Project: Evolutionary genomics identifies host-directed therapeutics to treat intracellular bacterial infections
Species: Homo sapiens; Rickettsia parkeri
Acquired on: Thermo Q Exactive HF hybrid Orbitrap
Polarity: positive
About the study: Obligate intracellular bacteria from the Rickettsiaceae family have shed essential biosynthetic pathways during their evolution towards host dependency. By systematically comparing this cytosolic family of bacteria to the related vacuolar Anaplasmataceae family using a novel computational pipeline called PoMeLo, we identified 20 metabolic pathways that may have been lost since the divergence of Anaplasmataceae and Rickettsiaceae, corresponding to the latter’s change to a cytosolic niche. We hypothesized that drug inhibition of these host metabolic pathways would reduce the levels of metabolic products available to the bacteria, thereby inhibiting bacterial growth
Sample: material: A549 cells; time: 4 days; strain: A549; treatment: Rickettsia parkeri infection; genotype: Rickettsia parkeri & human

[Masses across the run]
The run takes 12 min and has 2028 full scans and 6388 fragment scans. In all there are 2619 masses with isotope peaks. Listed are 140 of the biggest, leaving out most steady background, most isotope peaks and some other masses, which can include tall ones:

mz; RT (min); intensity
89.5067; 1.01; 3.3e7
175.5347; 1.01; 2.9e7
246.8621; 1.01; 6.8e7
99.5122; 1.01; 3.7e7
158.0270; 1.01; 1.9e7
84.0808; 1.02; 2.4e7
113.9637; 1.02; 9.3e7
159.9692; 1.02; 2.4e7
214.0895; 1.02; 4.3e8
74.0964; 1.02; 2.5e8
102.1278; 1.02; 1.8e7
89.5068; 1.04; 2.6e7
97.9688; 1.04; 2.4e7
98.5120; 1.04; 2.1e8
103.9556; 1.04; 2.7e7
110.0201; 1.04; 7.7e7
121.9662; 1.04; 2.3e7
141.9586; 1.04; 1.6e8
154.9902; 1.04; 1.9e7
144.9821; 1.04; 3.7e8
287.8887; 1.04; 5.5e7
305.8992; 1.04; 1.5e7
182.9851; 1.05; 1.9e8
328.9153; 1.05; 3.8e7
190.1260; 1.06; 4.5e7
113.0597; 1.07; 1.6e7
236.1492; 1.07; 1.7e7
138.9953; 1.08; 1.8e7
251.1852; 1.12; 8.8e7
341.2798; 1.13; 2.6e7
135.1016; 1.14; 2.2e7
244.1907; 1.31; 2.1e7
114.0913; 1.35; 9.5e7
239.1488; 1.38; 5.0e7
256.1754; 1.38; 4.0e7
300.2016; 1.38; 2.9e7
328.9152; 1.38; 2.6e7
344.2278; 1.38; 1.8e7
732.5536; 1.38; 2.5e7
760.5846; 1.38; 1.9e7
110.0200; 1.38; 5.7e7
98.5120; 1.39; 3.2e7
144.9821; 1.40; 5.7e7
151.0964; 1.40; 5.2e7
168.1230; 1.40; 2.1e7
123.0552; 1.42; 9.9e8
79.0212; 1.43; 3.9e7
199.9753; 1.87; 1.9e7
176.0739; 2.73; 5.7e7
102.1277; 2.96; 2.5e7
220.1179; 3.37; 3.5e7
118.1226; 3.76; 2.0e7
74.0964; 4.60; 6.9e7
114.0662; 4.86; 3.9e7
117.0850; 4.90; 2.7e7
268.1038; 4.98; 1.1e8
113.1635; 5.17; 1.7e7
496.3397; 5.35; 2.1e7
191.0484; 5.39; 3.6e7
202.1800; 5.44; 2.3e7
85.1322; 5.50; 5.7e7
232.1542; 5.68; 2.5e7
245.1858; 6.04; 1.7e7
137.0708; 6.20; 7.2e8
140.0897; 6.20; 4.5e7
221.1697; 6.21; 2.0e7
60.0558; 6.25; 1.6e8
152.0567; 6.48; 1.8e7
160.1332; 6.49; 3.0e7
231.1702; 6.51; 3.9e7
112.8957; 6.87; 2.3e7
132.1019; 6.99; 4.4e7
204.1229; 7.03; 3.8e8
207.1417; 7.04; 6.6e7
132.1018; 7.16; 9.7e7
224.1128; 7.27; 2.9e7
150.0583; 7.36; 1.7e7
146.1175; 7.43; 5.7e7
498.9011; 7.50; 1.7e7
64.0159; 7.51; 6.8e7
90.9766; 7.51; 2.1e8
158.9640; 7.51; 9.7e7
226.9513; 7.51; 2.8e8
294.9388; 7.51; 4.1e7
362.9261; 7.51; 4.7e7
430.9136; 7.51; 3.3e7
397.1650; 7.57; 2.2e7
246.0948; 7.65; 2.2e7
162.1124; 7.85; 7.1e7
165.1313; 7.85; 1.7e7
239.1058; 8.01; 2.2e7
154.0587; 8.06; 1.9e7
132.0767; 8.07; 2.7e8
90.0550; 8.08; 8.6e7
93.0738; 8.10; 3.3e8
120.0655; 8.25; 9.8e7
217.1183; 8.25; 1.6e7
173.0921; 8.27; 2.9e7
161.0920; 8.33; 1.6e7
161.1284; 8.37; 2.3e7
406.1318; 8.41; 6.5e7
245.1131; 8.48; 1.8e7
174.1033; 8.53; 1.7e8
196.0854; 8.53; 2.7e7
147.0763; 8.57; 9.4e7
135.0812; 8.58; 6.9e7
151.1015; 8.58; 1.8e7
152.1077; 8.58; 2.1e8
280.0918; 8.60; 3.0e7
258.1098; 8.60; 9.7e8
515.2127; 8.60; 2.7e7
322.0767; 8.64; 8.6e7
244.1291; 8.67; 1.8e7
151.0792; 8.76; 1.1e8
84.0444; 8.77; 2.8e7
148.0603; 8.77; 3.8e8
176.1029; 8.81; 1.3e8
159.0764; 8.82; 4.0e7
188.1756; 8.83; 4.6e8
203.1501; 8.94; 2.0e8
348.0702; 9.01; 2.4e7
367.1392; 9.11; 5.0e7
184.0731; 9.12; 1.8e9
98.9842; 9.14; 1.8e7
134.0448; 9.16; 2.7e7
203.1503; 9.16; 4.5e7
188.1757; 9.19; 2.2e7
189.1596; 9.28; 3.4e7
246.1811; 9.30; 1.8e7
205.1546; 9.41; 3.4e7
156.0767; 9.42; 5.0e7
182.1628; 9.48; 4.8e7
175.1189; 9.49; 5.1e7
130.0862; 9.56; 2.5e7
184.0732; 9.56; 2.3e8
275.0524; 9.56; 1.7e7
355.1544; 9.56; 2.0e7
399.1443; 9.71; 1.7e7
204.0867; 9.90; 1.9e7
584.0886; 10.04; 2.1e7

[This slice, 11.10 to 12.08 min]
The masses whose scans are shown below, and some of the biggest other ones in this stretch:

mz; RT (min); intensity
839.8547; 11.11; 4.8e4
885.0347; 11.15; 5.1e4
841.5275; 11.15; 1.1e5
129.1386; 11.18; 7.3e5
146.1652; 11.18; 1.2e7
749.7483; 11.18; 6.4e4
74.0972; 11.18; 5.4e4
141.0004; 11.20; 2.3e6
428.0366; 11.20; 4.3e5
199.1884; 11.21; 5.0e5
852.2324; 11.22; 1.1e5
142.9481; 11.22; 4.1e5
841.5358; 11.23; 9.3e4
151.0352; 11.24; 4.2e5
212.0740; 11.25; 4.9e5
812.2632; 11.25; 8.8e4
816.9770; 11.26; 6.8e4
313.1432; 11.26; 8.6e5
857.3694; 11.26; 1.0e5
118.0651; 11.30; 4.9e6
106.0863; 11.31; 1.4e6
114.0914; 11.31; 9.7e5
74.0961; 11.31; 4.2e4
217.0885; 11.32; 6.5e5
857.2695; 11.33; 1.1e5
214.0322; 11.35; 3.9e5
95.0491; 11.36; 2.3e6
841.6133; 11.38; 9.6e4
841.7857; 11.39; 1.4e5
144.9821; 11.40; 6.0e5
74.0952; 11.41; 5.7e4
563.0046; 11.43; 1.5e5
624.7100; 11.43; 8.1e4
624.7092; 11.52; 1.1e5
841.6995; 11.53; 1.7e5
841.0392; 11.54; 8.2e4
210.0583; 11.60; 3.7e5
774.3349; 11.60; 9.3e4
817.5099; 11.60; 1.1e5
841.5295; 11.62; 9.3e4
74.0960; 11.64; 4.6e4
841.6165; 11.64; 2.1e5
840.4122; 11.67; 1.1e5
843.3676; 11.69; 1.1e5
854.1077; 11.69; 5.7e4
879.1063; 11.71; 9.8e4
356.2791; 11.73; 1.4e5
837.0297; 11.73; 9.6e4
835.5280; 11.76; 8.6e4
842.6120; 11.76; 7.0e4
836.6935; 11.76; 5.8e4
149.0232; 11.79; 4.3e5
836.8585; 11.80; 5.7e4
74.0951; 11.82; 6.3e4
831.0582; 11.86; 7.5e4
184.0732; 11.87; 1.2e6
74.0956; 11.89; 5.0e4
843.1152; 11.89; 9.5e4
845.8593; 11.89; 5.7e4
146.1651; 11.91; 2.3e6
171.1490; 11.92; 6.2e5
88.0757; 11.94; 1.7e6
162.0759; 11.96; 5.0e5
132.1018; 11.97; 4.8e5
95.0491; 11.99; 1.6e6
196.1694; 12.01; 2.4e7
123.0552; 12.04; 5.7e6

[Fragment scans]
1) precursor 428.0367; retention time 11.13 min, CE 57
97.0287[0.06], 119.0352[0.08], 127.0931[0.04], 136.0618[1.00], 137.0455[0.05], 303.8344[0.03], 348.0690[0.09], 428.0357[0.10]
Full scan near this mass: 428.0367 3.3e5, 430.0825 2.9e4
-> Tentatively Adenosine 5'-diphosphate, Nc1ncnc2c1ncn2C1OC(COP(=O)(O)OP(=O)(O)O)C(O)C1O (C10H15N5O10P2, [M+H]+). (p = 0.69). Likely class: Purine nucleotides.
Possible structures for C10H15N5O10P2 [M+H]+ (probability):
- Adenosine 5'-diphosphate, Nc1ncnc2c1ncn2C1OC(COP(=O)(O)OP(=O)(O)O)C(O)C1O, p=69%
- Adenosine 3',5'-diphosphate, Nc1ncnc2c1ncn2C1OC(COP(=O)(O)O)C(OP(=O)(O)O)C1O, p=5%
- something else, p=26%

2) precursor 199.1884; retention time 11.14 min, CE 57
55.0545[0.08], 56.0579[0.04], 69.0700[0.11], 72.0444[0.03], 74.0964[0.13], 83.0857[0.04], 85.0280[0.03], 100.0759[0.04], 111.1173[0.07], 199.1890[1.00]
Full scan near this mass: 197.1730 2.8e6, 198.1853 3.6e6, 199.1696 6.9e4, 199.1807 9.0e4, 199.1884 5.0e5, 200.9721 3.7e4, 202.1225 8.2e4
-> Small ions: 74.0964 C4H12N+.

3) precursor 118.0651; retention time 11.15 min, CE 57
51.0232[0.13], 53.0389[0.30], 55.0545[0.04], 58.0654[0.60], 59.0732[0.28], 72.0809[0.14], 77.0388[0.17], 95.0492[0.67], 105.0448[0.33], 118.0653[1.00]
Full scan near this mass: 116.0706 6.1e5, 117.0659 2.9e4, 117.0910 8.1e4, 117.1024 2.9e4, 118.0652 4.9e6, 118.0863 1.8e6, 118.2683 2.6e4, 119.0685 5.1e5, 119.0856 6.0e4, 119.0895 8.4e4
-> Composition C8H8N+; not identified further.

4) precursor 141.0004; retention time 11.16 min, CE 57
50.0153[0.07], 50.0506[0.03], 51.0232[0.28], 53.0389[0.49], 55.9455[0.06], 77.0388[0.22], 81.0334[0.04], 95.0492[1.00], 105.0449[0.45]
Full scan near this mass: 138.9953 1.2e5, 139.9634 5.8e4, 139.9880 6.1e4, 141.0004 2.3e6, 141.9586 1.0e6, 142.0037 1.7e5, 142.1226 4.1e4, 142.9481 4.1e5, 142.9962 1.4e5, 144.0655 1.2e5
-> Composition C6H5O2S+; not identified further. May be an in-source fragment. Much of the strong signal is not assigned to this ion.

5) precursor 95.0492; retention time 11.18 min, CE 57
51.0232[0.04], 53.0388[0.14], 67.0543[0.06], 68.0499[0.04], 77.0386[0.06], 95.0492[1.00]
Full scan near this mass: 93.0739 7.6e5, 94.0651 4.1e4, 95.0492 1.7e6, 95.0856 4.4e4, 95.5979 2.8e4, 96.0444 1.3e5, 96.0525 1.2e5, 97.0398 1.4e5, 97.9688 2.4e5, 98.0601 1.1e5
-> Tentatively Phenol, Oc1ccccc1 (C6H6O, [M+H]+). (p = 0.65).
Possible structures for C6H6O [M+H]+ (probability):
- Phenol, Oc1ccccc1, p=65%
- bicyclo[2.2.0]hex-5-en-2-one, O=C1CC2C=CC12, p=5%
- tricyclo[3.1.0.02,6]hexan-3-one, O=C1CC2C3C1C23, p=4%
- something else, p=26%

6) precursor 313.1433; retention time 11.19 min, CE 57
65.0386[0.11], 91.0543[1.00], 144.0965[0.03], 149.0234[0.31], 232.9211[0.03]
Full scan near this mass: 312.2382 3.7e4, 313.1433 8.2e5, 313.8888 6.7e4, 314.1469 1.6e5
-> [M+H]+ of C19H20O4; probably Benzyl butyl phthalate, CCCCOC(=O)c1ccccc1C(=O)OCc1ccccc1 or a near isomer. (p = 0.85) Likely class: Benzene and substituted derivatives.

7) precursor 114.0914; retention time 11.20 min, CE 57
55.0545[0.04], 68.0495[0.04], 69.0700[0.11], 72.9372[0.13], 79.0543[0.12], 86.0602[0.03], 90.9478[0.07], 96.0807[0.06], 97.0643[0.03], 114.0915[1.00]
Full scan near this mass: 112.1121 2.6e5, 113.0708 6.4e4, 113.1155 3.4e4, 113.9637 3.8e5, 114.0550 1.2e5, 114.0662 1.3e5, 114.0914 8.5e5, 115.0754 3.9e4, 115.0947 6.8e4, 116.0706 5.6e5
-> Likely formula C6H11NO ([M+H]+, ion C6H12NO+). (p = 0.70).
Possible structures (probability):
- Caprolactam, OC1=NCCCCC1 as [M+H]+, p=34%
- Leucine, CC(C)CC(N)C(=O)O as [M+H-H2O]+, p=5%
- Aminocaproic acid, NCCCCCC(=O)O as [M+H-H2O]+, p=4%
- something else, p=57%

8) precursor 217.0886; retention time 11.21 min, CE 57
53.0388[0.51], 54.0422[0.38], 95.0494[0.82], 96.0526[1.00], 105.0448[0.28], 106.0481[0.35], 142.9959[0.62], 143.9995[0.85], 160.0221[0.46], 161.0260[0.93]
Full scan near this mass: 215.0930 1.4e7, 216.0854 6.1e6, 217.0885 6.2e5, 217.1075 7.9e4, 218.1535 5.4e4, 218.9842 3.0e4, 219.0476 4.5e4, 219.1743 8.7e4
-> Probably not a sample metabolite as such: magnesium adduct ion, MgC4H16N3O4Na+. (p = 0.55)

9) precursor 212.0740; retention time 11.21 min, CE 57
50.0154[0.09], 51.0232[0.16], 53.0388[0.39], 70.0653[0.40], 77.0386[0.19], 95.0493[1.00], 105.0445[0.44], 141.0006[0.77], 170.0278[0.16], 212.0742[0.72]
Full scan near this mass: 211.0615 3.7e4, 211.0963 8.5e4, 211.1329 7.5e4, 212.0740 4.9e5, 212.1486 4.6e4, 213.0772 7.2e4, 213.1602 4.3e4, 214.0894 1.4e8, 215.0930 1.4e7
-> Likely 1-(benzenesulfonyl)pyrrolidine, O=S(=O)(c1ccccc1)N1CCCC1 (C10H13NO2S, [M+H]+). (p = 0.77). Likely class: Benzene and substituted derivatives.
Possible structures for C10H13NO2S [M+H]+ (probability):
- 1-(benzenesulfonyl)pyrrolidine, O=S(=O)(c1ccccc1)N1CCCC1, p=77%
- something else, p=23%

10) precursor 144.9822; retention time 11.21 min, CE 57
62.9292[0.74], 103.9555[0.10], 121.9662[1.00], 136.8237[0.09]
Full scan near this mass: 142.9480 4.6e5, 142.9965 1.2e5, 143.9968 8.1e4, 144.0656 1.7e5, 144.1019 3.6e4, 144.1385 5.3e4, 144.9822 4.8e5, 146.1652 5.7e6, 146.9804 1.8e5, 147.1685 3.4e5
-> Likely inorganic or metal-containing ion. (p = 0.80)

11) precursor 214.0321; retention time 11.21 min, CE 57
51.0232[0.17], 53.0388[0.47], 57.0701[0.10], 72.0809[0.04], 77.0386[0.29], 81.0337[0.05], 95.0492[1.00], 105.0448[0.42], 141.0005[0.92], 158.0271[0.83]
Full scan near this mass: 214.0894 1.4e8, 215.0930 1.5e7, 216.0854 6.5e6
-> No confident match or formula. The spectrum may be mixed.

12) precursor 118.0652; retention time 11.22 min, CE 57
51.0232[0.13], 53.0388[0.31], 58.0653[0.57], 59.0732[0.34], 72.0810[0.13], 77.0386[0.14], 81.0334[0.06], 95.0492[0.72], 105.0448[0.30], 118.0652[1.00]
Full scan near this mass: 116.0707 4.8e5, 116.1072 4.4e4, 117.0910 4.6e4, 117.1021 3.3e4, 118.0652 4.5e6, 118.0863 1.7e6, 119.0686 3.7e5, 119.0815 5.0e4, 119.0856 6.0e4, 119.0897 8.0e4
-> Composition C8H8N+; not identified further.

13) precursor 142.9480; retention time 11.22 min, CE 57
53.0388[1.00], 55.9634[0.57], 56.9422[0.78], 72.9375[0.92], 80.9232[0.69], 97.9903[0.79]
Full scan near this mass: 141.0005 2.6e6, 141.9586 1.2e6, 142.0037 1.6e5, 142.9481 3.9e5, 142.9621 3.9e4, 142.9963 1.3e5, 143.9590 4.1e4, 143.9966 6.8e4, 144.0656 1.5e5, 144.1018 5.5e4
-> Likely inorganic or metal-containing ion. (p = 0.65)

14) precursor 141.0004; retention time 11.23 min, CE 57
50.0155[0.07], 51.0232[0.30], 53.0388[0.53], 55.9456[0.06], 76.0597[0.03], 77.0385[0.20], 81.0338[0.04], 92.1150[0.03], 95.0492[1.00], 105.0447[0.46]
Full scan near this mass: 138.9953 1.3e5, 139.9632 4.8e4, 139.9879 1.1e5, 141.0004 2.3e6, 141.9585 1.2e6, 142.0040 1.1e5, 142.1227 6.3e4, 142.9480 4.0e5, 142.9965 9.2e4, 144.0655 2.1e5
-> Composition C6H5O2S+; not identified further. May be an in-source fragment. Much of the strong signal is not assigned to this ion.

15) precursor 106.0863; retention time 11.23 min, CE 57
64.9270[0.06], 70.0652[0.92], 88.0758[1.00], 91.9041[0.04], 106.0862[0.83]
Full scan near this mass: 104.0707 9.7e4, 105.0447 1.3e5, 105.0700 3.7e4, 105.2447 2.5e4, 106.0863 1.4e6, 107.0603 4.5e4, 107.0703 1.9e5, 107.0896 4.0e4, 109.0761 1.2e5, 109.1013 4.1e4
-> Likely Diethanolamine, OCCNCCO (C4H11NO2, [M+H]+). (p = 0.87). Likely class: Organonitrogen compounds.
Possible structures for C4H11NO2 [M+H]+ (probability):
- Diethanolamine, OCCNCCO, p=87%
- something else, p=13%

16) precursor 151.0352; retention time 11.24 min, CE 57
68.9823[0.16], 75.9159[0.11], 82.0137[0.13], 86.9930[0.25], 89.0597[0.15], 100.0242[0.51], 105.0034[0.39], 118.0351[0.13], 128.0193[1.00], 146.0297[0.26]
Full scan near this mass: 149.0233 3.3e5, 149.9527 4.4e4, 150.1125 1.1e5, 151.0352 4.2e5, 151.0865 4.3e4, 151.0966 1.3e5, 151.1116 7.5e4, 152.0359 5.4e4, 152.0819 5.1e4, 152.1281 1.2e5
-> Probably not a sample metabolite as such: magnesium adduct ion, MgC5H7N2O2+. (p = 0.79)

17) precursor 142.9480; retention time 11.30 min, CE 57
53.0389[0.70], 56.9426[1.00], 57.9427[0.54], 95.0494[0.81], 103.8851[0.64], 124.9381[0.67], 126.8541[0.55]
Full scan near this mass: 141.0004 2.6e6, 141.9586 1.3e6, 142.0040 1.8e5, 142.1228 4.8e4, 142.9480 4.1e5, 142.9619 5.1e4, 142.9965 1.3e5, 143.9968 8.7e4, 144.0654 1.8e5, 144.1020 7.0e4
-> Likely inorganic or metal-containing ion. (p = 0.65)

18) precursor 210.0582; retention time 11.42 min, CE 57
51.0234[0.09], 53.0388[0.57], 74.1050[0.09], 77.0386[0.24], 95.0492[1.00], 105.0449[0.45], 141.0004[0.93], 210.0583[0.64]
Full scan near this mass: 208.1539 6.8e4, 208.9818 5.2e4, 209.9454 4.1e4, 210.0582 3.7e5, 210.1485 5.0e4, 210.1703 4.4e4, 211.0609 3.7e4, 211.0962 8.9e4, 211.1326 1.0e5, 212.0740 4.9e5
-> Composition C10H12NO2S+; not identified further. (p = 0.98) Likely class: Benzene and substituted derivatives.

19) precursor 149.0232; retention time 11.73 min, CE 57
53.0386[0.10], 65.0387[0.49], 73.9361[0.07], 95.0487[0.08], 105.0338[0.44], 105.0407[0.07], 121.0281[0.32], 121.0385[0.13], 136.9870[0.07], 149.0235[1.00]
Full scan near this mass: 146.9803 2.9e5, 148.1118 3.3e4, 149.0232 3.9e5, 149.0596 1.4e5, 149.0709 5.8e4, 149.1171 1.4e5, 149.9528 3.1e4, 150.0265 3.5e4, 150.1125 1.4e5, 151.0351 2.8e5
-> Composition C8H5O3+; not identified further. May be an in-source fragment. (p = 1.00)

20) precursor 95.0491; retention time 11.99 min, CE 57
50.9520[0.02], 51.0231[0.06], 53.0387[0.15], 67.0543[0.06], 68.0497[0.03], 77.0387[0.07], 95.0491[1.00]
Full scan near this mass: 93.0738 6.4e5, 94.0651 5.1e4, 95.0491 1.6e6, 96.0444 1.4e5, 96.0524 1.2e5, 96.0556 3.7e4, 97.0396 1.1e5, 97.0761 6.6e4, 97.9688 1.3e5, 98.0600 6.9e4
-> Composition C6H7O+; not identified further. May be an in-source fragment. (p = 1.00)

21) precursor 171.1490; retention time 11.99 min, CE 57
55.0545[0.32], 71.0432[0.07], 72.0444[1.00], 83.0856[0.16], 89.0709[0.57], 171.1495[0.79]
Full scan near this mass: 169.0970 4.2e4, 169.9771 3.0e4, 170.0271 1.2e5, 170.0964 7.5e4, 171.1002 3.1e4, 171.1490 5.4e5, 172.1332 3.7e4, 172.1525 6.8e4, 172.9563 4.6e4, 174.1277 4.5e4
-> Likely formula C9H18N2O ([M+H]+, ion C9H19N2O+). (p = 0.98).
Possible structures for C9H18N2O [M+H]+ (probability):
- 3-Cyclohexyl-1,1-dimethylurea, CN(C)C(=O)NC1CCCCC1, p=29%
- something else, p=71%

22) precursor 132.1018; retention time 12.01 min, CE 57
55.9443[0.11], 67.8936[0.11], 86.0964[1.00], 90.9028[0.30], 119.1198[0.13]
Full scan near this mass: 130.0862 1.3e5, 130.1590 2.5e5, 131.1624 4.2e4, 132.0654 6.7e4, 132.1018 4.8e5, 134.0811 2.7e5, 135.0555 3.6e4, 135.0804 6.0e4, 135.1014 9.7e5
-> Likely formula C6H13NO2 ([M+H]+, ion C6H14NO2+). (p = 0.90). Likely class: Carboxylic acids and derivatives.
Possible structures for C6H13NO2 [M+H]+ (probability):
- Isoleucine, CCC(C)C(N)C(=O)O, p=27%
- Leucine, CC(C)CC(N)C(=O)O, p=4%
- something else, p=69%

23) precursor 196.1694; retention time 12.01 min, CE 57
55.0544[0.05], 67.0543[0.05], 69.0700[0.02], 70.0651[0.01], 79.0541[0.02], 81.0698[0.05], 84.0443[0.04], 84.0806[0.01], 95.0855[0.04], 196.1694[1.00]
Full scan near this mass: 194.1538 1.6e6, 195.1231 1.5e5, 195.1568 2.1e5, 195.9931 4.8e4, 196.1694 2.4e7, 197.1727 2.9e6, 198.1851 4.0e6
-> Likely formula C12H21NO ([M+H]+, ion C12H22NO+). (p = 0.75).
Possible structures for C12H21NO [M+H]+ (probability):
- 5-[(E)-oct-1-enyl]pyrrolidin-2-one, CCCCCCC=CC1CCC(=O)N1, p=16%
- something else, p=84%

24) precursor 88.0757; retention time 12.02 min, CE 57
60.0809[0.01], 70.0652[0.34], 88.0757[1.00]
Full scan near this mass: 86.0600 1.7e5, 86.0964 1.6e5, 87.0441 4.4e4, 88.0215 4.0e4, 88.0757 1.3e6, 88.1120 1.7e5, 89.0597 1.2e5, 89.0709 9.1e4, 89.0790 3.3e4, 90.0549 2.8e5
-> Likely formula C4H9NO ([M+H]+, ion C4H10NO+). (p = 0.96).
Possible structures for C4H9NO [M+H]+ (probability):
- Isobutyramide, CC(C)C(N)=O, p=5%
- 2-(1-Aziridinyl)ethanol, OCCN1CC1, p=5%
- pyrrolidin-3-ol, OC1CCNC1, p=3%
- something else, p=87%

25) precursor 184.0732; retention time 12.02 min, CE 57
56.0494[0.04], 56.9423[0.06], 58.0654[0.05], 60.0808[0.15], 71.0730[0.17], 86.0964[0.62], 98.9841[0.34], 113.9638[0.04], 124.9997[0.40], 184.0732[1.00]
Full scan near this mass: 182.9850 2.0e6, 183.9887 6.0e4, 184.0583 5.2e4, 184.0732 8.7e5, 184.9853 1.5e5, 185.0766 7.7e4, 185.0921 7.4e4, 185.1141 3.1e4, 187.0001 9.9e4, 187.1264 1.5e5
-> Composition C5H15NO4P+; not identified further. (p = 1.00)

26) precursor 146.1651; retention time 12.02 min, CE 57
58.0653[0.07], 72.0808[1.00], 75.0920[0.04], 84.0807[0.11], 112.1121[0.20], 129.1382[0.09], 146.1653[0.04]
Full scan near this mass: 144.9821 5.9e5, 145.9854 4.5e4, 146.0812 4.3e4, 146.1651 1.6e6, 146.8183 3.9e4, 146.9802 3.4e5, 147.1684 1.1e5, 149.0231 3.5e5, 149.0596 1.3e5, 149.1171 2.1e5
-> [M+H]+ of spermidine (C7H19N3); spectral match. C(N)CCCNCCCN. (Organic nitrogen compounds / Organonitrogen compounds)

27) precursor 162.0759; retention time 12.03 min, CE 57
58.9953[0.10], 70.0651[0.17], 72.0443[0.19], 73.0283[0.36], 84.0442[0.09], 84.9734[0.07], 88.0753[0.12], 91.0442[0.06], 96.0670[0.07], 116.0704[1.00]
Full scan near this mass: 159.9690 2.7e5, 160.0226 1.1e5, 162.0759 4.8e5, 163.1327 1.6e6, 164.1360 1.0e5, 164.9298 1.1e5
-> Likely formula C6H11NO4 ([M+H]+, ion C6H12NO4+). (p = 0.95) Likely class: Carboxylic acids and derivatives.

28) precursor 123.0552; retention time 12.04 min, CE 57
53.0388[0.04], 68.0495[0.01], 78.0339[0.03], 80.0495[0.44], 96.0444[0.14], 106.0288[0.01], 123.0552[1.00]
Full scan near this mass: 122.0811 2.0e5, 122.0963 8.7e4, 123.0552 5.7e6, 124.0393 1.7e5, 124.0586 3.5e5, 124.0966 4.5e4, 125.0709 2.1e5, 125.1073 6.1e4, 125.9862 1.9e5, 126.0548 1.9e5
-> Putatively Nicotinamide (C6H6N2O, [M+H]+): NC(=O)c1cccnc1. Class: Organoheterocyclic compounds > Pyridines and derivatives.

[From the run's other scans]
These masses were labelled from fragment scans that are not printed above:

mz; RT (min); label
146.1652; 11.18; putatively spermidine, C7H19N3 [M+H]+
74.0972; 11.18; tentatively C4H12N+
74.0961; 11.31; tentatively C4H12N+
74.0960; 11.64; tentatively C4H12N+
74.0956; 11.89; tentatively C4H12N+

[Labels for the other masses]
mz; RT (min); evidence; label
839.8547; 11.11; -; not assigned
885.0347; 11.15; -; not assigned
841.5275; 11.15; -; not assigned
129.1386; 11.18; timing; probably [M+H-NH3]+ of the molecule that gives 146.1652 (putatively spermidine)
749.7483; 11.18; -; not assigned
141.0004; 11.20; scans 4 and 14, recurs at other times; probably C6H5O2S+ (the spectrum may be mixed) (perhaps background, or a peak's tail)
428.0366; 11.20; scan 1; tentatively Adenosine 5'-diphosphate, C10H15N5O10P2 [M+H]+
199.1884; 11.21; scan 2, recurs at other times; not assigned (perhaps background, or a peak's tail)
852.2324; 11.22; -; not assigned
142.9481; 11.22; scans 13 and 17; probably an inorganic or metal-containing ion
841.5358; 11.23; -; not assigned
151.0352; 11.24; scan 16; probably a magnesium adduct ion
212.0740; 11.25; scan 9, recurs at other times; likely 1-(benzenesulfonyl)pyrrolidine, C10H13NO2S [M+H]+ (perhaps background, or a peak's tail)
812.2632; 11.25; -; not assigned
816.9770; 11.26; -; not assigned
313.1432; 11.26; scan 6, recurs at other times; likely Benzyl butyl phthalate or an isomer, C19H20O4 [M+H]+, usually a lab contaminant (perhaps background, or a peak's tail)
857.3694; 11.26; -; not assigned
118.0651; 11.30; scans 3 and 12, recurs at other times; probably C8H8N+ (perhaps background, or a peak's tail)
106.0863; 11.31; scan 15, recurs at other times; likely Diethanolamine, C4H11NO2 [M+H]+, usually a lab contaminant (perhaps background, or a peak's tail)
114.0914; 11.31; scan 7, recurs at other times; probably C6H11NO [M+H]+ (perhaps background, or a peak's tail)
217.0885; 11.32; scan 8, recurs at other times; probably a magnesium adduct ion (perhaps background, or a peak's tail)
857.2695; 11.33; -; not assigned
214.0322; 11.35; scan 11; not assigned
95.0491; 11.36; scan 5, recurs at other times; tentatively Phenol, C6H6O [M+H]+ (perhaps background, or a peak's tail)
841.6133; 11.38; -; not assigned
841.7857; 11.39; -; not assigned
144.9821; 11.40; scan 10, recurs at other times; probably an inorganic or metal-containing ion (perhaps background, or a peak's tail)
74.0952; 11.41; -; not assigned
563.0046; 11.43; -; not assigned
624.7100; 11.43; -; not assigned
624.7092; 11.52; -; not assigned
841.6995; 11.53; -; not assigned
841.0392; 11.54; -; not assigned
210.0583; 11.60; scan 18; C10H12NO2S+
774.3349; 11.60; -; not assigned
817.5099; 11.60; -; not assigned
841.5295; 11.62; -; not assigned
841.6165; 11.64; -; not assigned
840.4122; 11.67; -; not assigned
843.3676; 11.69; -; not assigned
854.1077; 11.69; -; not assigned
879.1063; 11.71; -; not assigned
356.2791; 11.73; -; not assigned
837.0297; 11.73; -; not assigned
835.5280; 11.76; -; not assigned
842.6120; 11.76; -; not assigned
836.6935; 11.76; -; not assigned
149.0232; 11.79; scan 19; C8H5O3+
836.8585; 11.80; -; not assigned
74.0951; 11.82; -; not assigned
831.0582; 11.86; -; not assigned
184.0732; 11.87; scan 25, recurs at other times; C5H15NO4P+ (perhaps background, or a peak's tail)
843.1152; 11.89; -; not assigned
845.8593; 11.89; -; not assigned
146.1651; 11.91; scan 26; putatively spermidine, C7H19N3 [M+H]+
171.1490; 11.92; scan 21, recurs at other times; probably C9H18N2O [M+H]+ (perhaps background, or a peak's tail)
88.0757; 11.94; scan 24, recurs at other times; probably C4H9NO [M+H]+ (perhaps background, or a peak's tail)
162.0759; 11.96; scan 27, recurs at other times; probably C6H11NO4 [M+H]+ (perhaps background, or a peak's tail)
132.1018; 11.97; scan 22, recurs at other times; probably C6H13NO2 [M+H]+ (perhaps background, or a peak's tail)
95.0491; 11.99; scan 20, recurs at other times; C6H7O+ (perhaps background, or a peak's tail)
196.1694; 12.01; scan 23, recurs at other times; probably C12H21NO [M+H]+ (perhaps background, or a peak's tail)
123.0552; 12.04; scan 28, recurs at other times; putatively Nicotinamide, C6H6N2O [M+H]+ (perhaps background, or a peak's tail)

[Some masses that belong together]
- At 11.18 min, 2 masses probably come from one molecule, putatively spermidine (C7H19N3): 146.1652 [M+H]+ and 129.1386 [M+H-NH3]+.